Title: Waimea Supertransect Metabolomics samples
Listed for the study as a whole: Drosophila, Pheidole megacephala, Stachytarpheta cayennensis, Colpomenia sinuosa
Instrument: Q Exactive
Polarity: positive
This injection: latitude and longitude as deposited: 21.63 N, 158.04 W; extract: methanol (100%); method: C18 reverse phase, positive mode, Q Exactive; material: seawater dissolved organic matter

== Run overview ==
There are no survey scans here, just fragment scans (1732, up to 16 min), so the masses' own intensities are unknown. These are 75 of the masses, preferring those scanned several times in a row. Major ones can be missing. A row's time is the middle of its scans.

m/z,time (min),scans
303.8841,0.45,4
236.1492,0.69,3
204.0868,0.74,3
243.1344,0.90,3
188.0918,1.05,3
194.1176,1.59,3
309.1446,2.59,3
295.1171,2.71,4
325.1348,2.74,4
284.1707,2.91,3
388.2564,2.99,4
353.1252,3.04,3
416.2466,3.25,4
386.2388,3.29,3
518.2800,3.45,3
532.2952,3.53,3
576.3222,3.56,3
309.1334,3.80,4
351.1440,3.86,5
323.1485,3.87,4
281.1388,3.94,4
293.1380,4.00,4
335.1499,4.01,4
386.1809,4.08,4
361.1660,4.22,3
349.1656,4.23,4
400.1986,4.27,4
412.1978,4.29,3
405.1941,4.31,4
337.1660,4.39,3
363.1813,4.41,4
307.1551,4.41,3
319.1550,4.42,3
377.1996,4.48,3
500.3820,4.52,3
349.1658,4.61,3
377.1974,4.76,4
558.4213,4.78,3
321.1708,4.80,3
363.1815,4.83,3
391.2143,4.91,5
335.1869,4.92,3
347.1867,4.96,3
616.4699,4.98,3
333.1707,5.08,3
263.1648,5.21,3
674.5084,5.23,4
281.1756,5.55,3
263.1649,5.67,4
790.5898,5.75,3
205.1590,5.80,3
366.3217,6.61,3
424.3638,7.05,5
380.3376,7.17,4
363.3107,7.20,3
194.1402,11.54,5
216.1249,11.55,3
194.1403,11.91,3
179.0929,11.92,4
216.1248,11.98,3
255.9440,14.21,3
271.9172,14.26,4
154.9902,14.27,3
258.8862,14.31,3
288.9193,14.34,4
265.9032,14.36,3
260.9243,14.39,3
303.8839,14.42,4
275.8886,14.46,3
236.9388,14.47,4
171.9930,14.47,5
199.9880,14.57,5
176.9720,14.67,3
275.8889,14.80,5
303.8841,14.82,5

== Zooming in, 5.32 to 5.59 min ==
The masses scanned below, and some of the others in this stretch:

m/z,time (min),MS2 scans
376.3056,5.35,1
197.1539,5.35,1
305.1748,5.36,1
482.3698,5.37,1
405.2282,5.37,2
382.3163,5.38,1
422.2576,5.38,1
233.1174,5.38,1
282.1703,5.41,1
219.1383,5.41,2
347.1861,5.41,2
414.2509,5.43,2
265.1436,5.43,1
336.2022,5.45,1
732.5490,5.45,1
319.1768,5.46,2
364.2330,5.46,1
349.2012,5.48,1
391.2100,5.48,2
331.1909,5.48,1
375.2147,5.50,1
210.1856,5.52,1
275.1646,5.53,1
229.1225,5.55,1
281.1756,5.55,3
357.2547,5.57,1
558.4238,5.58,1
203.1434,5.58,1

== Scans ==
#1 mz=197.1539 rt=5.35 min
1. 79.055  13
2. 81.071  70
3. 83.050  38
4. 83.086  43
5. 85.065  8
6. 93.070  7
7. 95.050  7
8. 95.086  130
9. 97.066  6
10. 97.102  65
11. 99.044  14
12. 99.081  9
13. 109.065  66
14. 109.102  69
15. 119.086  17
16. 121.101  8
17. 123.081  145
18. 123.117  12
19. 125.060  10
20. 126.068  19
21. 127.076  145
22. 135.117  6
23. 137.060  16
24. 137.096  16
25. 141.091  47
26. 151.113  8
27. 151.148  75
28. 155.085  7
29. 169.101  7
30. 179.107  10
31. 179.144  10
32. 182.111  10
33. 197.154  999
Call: Composition C12H21O2+; not identified further.
Assigned peaks: 79.055 = C6H7+ loss of C6H14O2 | 81.071 = C6H9+ loss of C6H12O2 | 83.050 = C5H7O+ loss of C7H14O | 83.086 = C6H11+ loss of C6H10O2 | 85.065 = C5H9O+ loss of C7H12O | 93.070 = C7H9+ loss of C5H12O2 | 95.050 = C6H7O+ loss of C6H14O | 95.086 = C7H11+ loss of C5H10O2 | 97.066 = C6H9O+ loss of C6H12O | 97.102 = C7H13+ loss of C5H8O2 | 99.044 = C5H7O2+ loss of C7H14 | 99.081 = C6H11O+ loss of C6H10O | 109.065 = C7H9O+ loss of C5H12O | 109.102 = C8H13+ loss of C4H8O2 | 119.086 = C9H11+ | 121.101 = C9H13+ loss of C3H8O2 | 123.081 = C8H11O+ loss of C4H10O | 123.117 = C9H15+ loss of C3H6O2 | 125.060 = C7H9O2+ loss of C5H12 | 127.076 = C7H11O2+ loss of C5H10 | 135.117 = C10H15+ loss of C2H6O2 | 137.096 = C9H13O+ loss of C3H8O | 141.091 = C8H13O2+ loss of C4H8 | 151.113 = C10H15O+ loss of C2H6O | 151.148 = C11H19+ loss of CH2O2 | 179.144 = C12H19O+ loss of H2O | 197.154 = C12H21O2+ precursor

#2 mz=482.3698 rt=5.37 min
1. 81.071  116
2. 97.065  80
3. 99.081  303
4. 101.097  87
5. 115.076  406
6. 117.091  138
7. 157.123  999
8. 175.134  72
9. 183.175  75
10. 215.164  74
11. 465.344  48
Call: Ion C24H52NO8+, likely [M+NH4]+ of C24H48O8; structure open.
Assigned peaks: 81.071 = C6H9+ | 97.065 = C6H9O+ | 99.081 = C6H11O+ | 101.097 = C6H13O+ | 115.076 = C6H11O2+ | 117.091 = C6H13O2+ | 157.123 = C9H17O2+ | 175.134 = C9H19O3+ | 183.175 = C12H23O+ | 215.164 = C12H23O3+ | 465.344 = C24H49O8+ loss of NH3

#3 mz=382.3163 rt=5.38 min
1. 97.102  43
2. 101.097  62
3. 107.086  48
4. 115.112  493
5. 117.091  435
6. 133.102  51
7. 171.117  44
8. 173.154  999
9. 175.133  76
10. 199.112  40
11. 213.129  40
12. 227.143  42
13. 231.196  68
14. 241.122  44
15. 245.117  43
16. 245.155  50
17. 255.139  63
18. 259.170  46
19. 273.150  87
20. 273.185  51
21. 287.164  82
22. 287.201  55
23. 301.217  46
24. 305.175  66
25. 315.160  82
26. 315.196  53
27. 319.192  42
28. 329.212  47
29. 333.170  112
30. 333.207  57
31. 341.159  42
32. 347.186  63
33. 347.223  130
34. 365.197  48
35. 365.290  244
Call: Ion C19H44NO6+, likely [M+NH4]+ of C19H40O6; structure open. Likely class: Organooxygen compounds.
Assigned peaks: 97.102 = C7H13+ | 101.097 = C6H13O+ | 107.086 = C8H11+ | 115.112 = C7H15O+ | 117.091 = C6H13O2+ | 133.102 = C10H13+ | 171.117 = C13H15+ | 173.154 = C10H21O2+ | 175.133 = C9H19O3+ | 365.290 = C19H41O6+ loss of NH3

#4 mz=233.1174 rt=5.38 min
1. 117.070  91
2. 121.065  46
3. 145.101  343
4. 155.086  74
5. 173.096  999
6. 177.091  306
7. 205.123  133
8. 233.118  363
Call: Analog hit: Ibuprofen carboxy acid | CC(Cc1ccc(C(C)C(=O)O)cc1)C(=O)O | [M+H-H2O]+ | delta +14.0157 | +CH2. Ion formula C14H17O3+. Suggests one more CH2 (methylated form or homolog).
Assigned peaks: 117.070 = C9H9+ loss of C5H8O3 | 121.065 = C8H9O+ loss of C6H8O2 | 145.101 = C11H13+ loss of C3H4O3 | 155.086 = C12H11+ loss of C2H6O3 | 173.096 = C12H13O+ loss of C2H4O2 | 177.091 = C11H13O2+ loss of C3H4O | 205.123 = C13H17O2+ loss of CO | 233.118 = C14H17O3+ precursor

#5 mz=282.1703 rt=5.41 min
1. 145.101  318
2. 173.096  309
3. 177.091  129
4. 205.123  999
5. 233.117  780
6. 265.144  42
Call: Composition C15H24NO4+; not identified further.
Assigned peaks: 145.101 = C11H13+ loss of C4H11NO4 | 173.096 = C12H13O+ | 177.091 = C11H13O2+ loss of C4H11NO2 | 205.123 = C13H17O2+ loss of C2H7NO2 | 233.117 = C14H17O3+ | 265.144 = C15H21O4+ loss of NH3

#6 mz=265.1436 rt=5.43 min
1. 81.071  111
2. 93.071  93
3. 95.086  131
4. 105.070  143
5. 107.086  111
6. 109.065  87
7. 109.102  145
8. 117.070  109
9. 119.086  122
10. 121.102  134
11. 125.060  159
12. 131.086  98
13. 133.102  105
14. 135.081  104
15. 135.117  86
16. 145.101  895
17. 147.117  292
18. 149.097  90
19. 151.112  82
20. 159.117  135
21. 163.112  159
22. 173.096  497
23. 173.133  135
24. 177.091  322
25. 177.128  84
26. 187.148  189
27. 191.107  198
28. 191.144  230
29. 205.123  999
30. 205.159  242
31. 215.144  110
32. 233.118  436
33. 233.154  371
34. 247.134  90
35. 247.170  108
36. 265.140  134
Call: Composition C15H21O4+; not identified further.
Assigned peaks: 81.071 = C6H9+ loss of C9H12O4 | 93.071 = C7H9+ loss of C8H12O4 | 95.086 = C7H11+ loss of C8H10O4 | 105.070 = C8H9+ loss of C7H12O4 | 107.086 = C8H11+ loss of C7H10O4 | 109.065 = C7H9O+ loss of C8H12O3 | 109.102 = C8H13+ loss of C7H8O4 | 117.070 = C9H9+ loss of C6H12O4 | 119.086 = C9H11+ loss of C6H10O4 | 121.102 = C9H13+ loss of C6H8O4 | 125.060 = C7H9O2+ loss of C8H12O2 | 131.086 = C10H11+ loss of C5H10O4 | 133.102 = C10H13+ loss of C5H8O4 | 135.081 = C9H11O+ loss of C6H10O3 | 135.117 = C10H15+ loss of C5H6O4 | 145.101 = C11H13+ loss of C4H8O4 | 147.117 = C11H15+ loss of C4H6O4 | 149.097 = C10H13O+ loss of C5H8O3 | 151.112 = C10H15O+ loss of C5H6O3 | 159.117 = C12H15+ loss of C3H6O4 | 163.112 = C11H15O+ loss of C4H6O3 | 173.096 = C12H13O+ loss of C3H8O3 | 173.133 = C13H17+ loss of C2H4O4 | 177.091 = C11H13O2+ loss of C4H8O2 | 177.128 = C12H17O+ loss of C3H4O3 | 187.148 = C14H19+ loss of CH2O4 | 191.107 = C12H15O2+ loss of C3H6O2 | 191.144 = C13H19O+ loss of C2H2O3 | 205.123 = C13H17O2+ loss of C2H4O2 | 233.118 = C14H17O3+ loss of CH4O | 247.134 = C15H19O3+ loss of H2O

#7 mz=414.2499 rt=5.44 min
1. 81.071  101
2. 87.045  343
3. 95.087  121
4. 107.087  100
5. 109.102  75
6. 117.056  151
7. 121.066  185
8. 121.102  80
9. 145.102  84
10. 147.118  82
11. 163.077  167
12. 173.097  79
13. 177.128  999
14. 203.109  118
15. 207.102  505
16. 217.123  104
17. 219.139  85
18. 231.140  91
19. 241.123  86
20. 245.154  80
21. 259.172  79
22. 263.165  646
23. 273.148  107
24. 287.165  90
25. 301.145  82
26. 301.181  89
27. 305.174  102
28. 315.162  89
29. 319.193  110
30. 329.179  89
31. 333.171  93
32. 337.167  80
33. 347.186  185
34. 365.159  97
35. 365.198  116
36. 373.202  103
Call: Ion C21H36NO7+, likely [M+NH4]+ of C21H32O7; structure open.
Assigned peaks: 81.071 = C6H9+ | 87.045 = C4H7O2+ | 95.087 = C7H11+ | 107.087 = C8H11+ | 109.102 = C8H13+ | 117.056 = C5H9O3+ | 121.066 = C8H9O+ | 121.102 = C9H13+ | 145.102 = C11H13+ | 147.118 = C11H15+ | 163.077 = C10H11O2+ | 173.097 = C12H13O+ | 177.128 = C12H17O+ | 207.102 = C12H15O3+ | 217.123 = C14H17O2+ | 219.139 = C14H19O2+ loss of C7H17NO5 | 263.165 = C16H23O3+ loss of C5H13NO4 | 287.165 = C18H23O3+ | 301.145 = C18H21O4+ | 301.181 = C19H25O3+ | 315.162 = C19H23O4+ | 333.171 = C19H25O5+ | 337.167 = C18H25O6+ | 347.186 = C20H27O5+ | 365.198 = C20H29O6+

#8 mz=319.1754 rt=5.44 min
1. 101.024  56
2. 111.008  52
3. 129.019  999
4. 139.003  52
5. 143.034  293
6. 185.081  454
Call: Ion C15H27O7+, likely [M+H]+ of C15H26O7; structure open. Likely class: Carboxylic acids and derivatives.
Assigned peaks: 101.024 = C4H5O3+ | 111.008 = C5H3O3+ | 129.019 = C5H5O4+ loss of C10H22O3 | 143.034 = C6H7O4+ loss of C9H20O3 | 185.081 = C9H13O4+ loss of C6H14O3
Ranked candidates for C15H26O7 [M+H]+: CCCCOC(=O)CC(O)(CC(=O)OCCCC)C(=O)OC (in silico) (12%) | CCCCOC(=O)CC(O)(CC(=O)OC)C(=O)OCCCC (in silico) (7%) | CCCCOC(CC(=O)OC)(CC(=O)OCCC)C(=O)OC (3%) | not listed (78%)

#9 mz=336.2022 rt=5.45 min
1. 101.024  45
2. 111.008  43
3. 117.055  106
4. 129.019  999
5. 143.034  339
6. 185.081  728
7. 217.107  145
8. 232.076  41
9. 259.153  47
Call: Comes out with scan 8, and the two masses fit one molecule, C15H26O7, as [M+H]+ there and [M+NH4]+ here. That would make the ion C15H30NO7+.
Assigned peaks: 101.024 = C4H5O3+ | 111.008 = C5H3O3+ | 117.055 = C5H9O3+ | 129.019 = C5H5O4+ | 143.034 = C6H7O4+ | 217.107 = C10H17O5+ loss of C5H13NO2
Ranked candidates for C15H26O7 [M+NH4]+: CCCCOC(=O)CC(O)(CC(=O)OCCCC)C(=O)OC (in silico) (8%) | CCCCOC(=O)CC(O)(CC(=O)OC)C(=O)OCCCC (in silico) (4%) | not listed (88%)

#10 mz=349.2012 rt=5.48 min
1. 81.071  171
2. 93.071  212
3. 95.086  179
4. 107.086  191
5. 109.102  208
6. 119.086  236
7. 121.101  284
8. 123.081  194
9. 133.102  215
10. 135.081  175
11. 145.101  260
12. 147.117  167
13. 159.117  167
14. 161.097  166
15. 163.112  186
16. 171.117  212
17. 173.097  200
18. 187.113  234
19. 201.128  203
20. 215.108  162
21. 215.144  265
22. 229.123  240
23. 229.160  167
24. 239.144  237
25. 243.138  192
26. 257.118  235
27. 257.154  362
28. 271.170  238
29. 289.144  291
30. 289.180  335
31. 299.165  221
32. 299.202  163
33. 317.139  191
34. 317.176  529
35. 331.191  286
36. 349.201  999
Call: Composition C20H29O5+; not identified further.
Assigned peaks: 81.071 = C6H9+ | 93.071 = C7H9+ | 95.086 = C7H11+ | 107.086 = C8H11+ | 109.102 = C8H13+ | 119.086 = C9H11+ | 121.101 = C9H13+ | 123.081 = C8H11O+ | 133.102 = C10H13+ | 135.081 = C9H11O+ | 145.101 = C11H13+ | 147.117 = C11H15+ | 159.117 = C12H15+ loss of C8H14O5 | 161.097 = C11H13O+ loss of C9H16O4 | 163.112 = C11H15O+ loss of C9H14O4 | 171.117 = C13H15+ loss of C7H14O5 | 173.097 = C12H13O+ loss of C8H16O4 | 187.113 = C13H15O+ loss of C7H14O4 | 201.128 = C14H17O+ loss of C6H12O4 | 215.108 = C14H15O2+ loss of C6H14O3 | 215.144 = C15H19O+ loss of C5H10O4 | 229.123 = C15H17O2+ loss of C5H12O3 | 229.160 = C16H21O+ loss of C4H8O4 | 239.144 = C17H19O+ | 243.138 = C16H19O2+ loss of C4H10O3 | 257.154 = C17H21O2+ loss of C3H8O3 | 271.170 = C18H23O2+ loss of C2H6O3 | 289.144 = C17H21O4+ loss of C3H8O | 289.180 = C18H25O3+ loss of C2H4O2 | 299.165 = C19H23O3+ | 317.176 = C19H25O4+ loss of CH4O | 331.191 = C20H27O4+ loss of H2O | 349.201 = C20H29O5+ precursor

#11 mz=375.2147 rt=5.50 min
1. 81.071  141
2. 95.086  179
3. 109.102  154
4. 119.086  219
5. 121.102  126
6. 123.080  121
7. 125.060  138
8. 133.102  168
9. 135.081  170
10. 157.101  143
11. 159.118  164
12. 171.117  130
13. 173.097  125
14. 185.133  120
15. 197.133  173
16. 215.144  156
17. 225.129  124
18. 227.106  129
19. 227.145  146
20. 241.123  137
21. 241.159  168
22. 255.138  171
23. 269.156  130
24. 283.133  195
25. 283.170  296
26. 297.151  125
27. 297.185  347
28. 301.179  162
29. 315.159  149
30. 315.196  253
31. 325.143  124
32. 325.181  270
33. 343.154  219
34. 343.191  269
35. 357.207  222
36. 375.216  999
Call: Composition C22H31O5+; not identified further.
Assigned peaks: 81.071 = C6H9+ | 95.086 = C7H11+ | 109.102 = C8H13+ | 119.086 = C9H11+ | 121.102 = C9H13+ | 123.080 = C8H11O+ | 125.060 = C7H9O2+ | 133.102 = C10H13+ | 135.081 = C9H11O+ | 157.101 = C12H13+ | 159.118 = C12H15+ | 171.117 = C13H15+ | 173.097 = C12H13O+ | 185.133 = C14H17+ loss of C8H14O5 | 197.133 = C15H17+ loss of C7H14O5 | 215.144 = C15H19O+ loss of C7H12O4 | 225.129 = C16H17O+ loss of C6H14O4 | 227.145 = C16H19O+ loss of C6H12O4 | 241.123 = C16H17O2+ loss of C6H14O3 | 241.159 = C17H21O+ loss of C5H10O4 | 255.138 = C17H19O2+ loss of C5H12O3 | 269.156 = C18H21O2+ loss of C4H10O3 | 283.170 = C19H23O2+ loss of C3H8O3 | 297.151 = C19H21O3+ | 297.185 = C20H25O2+ loss of C2H6O3 | 315.159 = C19H23O4+ loss of C3H8O | 315.196 = C20H27O3+ loss of C2H4O2 | 325.181 = C21H25O3+ | 343.191 = C21H27O4+ loss of CH4O | 357.207 = C22H29O4+ loss of H2O | 375.216 = C22H31O5+ precursor

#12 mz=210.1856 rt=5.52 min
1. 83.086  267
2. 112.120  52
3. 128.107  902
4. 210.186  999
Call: Composition C13H24NO+; not identified further.
Assigned peaks: 83.086 = C6H11+ loss of C7H13NO | 128.107 = C7H14NO+ loss of C6H10 | 210.186 = C13H24NO+ precursor
Ranked candidates for C13H23NO [M+H]+: N,N-dicyclohexylformamide, O=CN(C1CCCCC1)C1CCCCC1 (22%) | N-cyclohexylcyclohexanecarboxamide, O=C(NC1CCCCC1)C1CCCCC1 (5%) | not listed (73%)

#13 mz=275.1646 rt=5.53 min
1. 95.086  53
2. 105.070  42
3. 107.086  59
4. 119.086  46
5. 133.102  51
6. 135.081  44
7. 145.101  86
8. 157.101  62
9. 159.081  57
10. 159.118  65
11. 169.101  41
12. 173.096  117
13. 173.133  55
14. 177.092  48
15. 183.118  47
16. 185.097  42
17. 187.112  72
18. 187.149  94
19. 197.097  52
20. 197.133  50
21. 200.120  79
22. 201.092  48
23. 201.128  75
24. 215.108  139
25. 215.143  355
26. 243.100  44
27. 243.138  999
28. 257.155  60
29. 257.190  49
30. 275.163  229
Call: Composition C17H23O3+; not identified further.
Assigned peaks: 95.086 = C7H11+ loss of C10H12O3 | 105.070 = C8H9+ loss of C9H14O3 | 107.086 = C8H11+ loss of C9H12O3 | 119.086 = C9H11+ loss of C8H12O3 | 133.102 = C10H13+ loss of C7H10O3 | 135.081 = C9H11O+ loss of C8H12O2 | 145.101 = C11H13+ loss of C6H10O3 | 157.101 = C12H13+ loss of C5H10O3 | 159.081 = C11H11O+ loss of C6H12O2 | 159.118 = C12H15+ loss of C5H8O3 | 169.101 = C13H13+ loss of C4H10O3 | 173.096 = C12H13O+ loss of C5H10O2 | 173.133 = C13H17+ loss of C4H6O3 | 177.092 = C11H13O2+ loss of C6H10O | 183.118 = C14H15+ loss of C3H8O3 | 185.097 = C13H13O+ loss of C4H10O2 | 187.112 = C13H15O+ loss of C4H8O2 | 187.149 = C14H19+ loss of C3H4O3 | 197.097 = C14H13O+ | 197.133 = C15H17+ loss of C2H6O3 | 201.092 = C13H13O2+ loss of C4H10O | 201.128 = C14H17O+ loss of C3H6O2 | 215.108 = C14H15O2+ loss of C3H8O | 215.143 = C15H19O+ loss of C2H4O2 | 243.138 = C16H19O2+ loss of CH4O | 257.155 = C17H21O2+ loss of H2O | 275.163 = C17H23O3+ precursor

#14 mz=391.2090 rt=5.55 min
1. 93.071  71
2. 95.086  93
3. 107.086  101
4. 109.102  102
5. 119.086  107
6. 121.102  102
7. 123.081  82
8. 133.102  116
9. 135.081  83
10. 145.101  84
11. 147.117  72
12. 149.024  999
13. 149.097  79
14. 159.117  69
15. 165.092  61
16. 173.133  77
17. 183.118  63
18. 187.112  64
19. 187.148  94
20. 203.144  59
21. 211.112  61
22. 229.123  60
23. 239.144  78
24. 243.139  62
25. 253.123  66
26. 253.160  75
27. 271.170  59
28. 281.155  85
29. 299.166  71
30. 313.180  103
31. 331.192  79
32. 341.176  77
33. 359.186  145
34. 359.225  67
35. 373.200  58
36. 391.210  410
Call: Ion formula probably C17H31N2O8+. This spectrum alone may not be enough to confirm it.
Assigned peaks: 93.071 = C7H9+ | 95.086 = C7H11+ | 107.086 = C8H11+ | 109.102 = C8H13+ | 119.086 = C9H11+ | 121.102 = C9H13+ | 123.081 = C8H11O+ | 133.102 = C10H13+ | 135.081 = C9H11O+ | 145.101 = C11H13+ | 147.117 = C11H15+ | 149.024 = C8H5O3+ | 149.097 = C10H13O+ | 159.117 = C12H15+ | 165.092 = C10H13O2+ | 173.133 = C13H17+ | 183.118 = C14H15+ | 187.112 = C13H15O+ | 187.148 = C14H19+ | 203.144 = C14H19O+ | 211.112 = C15H15O+ | 229.123 = C15H17O2+ | 243.139 = C16H19O2+ | 391.210 = C17H31N2O8+ precursor
Ranked candidates for C17H30N2O8 [M+H]+: CC(C)CC(NCC(=O)C(O)C(O)C(O)CO)C(=O)N1CCCC1C(=O)O (in silico) (10%) | not listed (90%)

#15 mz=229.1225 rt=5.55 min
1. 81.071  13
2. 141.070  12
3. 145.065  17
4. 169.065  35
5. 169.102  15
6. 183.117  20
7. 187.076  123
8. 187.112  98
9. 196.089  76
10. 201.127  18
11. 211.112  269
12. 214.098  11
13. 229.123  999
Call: Ion C15H17O2+, likely [M+H]+ of C15H16O2; structure open.
Assigned peaks: 81.071 = C6H9+ loss of C9H8O2 | 141.070 = C11H9+ loss of C4H8O2 | 145.065 = C10H9O+ loss of C5H8O | 169.065 = C12H9O+ loss of C3H8O | 169.102 = C13H13+ loss of C2H4O2 | 183.117 = C14H15+ loss of CH2O2 | 187.076 = C12H11O2+ loss of C3H6 | 187.112 = C13H15O+ loss of C2H2O | 196.089 = C14H12O+• | 201.127 = C14H17O+ loss of CO | 211.112 = C15H15O+ loss of H2O | 229.123 = C15H17O2+ precursor
Ranked candidates for C15H16O2 [M+H]+: Variabilone, CC1COc2cc3c(cc21)C(C)(C)C(=O)C=C3 (7%) | Cc1cc2c3c(c(O)cc(C(C)C)c3c1)CO2 (in silico) (4%) | not listed (89%)

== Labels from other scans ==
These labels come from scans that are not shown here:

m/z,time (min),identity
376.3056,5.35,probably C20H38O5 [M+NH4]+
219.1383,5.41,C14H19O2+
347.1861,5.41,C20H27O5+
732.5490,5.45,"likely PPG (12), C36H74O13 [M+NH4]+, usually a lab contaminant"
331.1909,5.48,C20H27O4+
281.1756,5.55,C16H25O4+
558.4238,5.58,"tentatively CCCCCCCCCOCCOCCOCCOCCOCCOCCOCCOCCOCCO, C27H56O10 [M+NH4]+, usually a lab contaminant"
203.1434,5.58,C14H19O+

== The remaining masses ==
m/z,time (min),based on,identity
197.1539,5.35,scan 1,C12H21O2+
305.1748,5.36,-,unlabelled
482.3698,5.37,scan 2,probably C24H48O8 [M+NH4]+
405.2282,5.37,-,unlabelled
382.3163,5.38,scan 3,probably C19H40O6 [M+NH4]+
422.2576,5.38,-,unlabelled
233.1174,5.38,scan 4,C14H17O3+
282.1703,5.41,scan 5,C15H24NO4+
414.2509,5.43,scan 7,probably C21H32O7 [M+NH4]+
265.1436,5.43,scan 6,C15H21O4+
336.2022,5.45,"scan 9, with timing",probably [M+NH4]+ of the molecule that gives 319.1768 (C15H26O7)
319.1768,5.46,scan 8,probably C15H26O7 [M+H]+
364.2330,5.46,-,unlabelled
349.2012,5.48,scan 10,C20H29O5+
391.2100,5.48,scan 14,tentatively C17H31N2O8+
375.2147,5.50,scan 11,C22H31O5+
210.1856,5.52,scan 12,C13H24NO+
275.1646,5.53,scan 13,C17H23O3+
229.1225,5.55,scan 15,probably C15H16O2 [M+H]+
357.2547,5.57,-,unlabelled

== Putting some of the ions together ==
- At 5.46 min, 2 masses probably come from one molecule, C15H26O7: 319.1768 [M+H]+ and 336.2022 [M+NH4]+.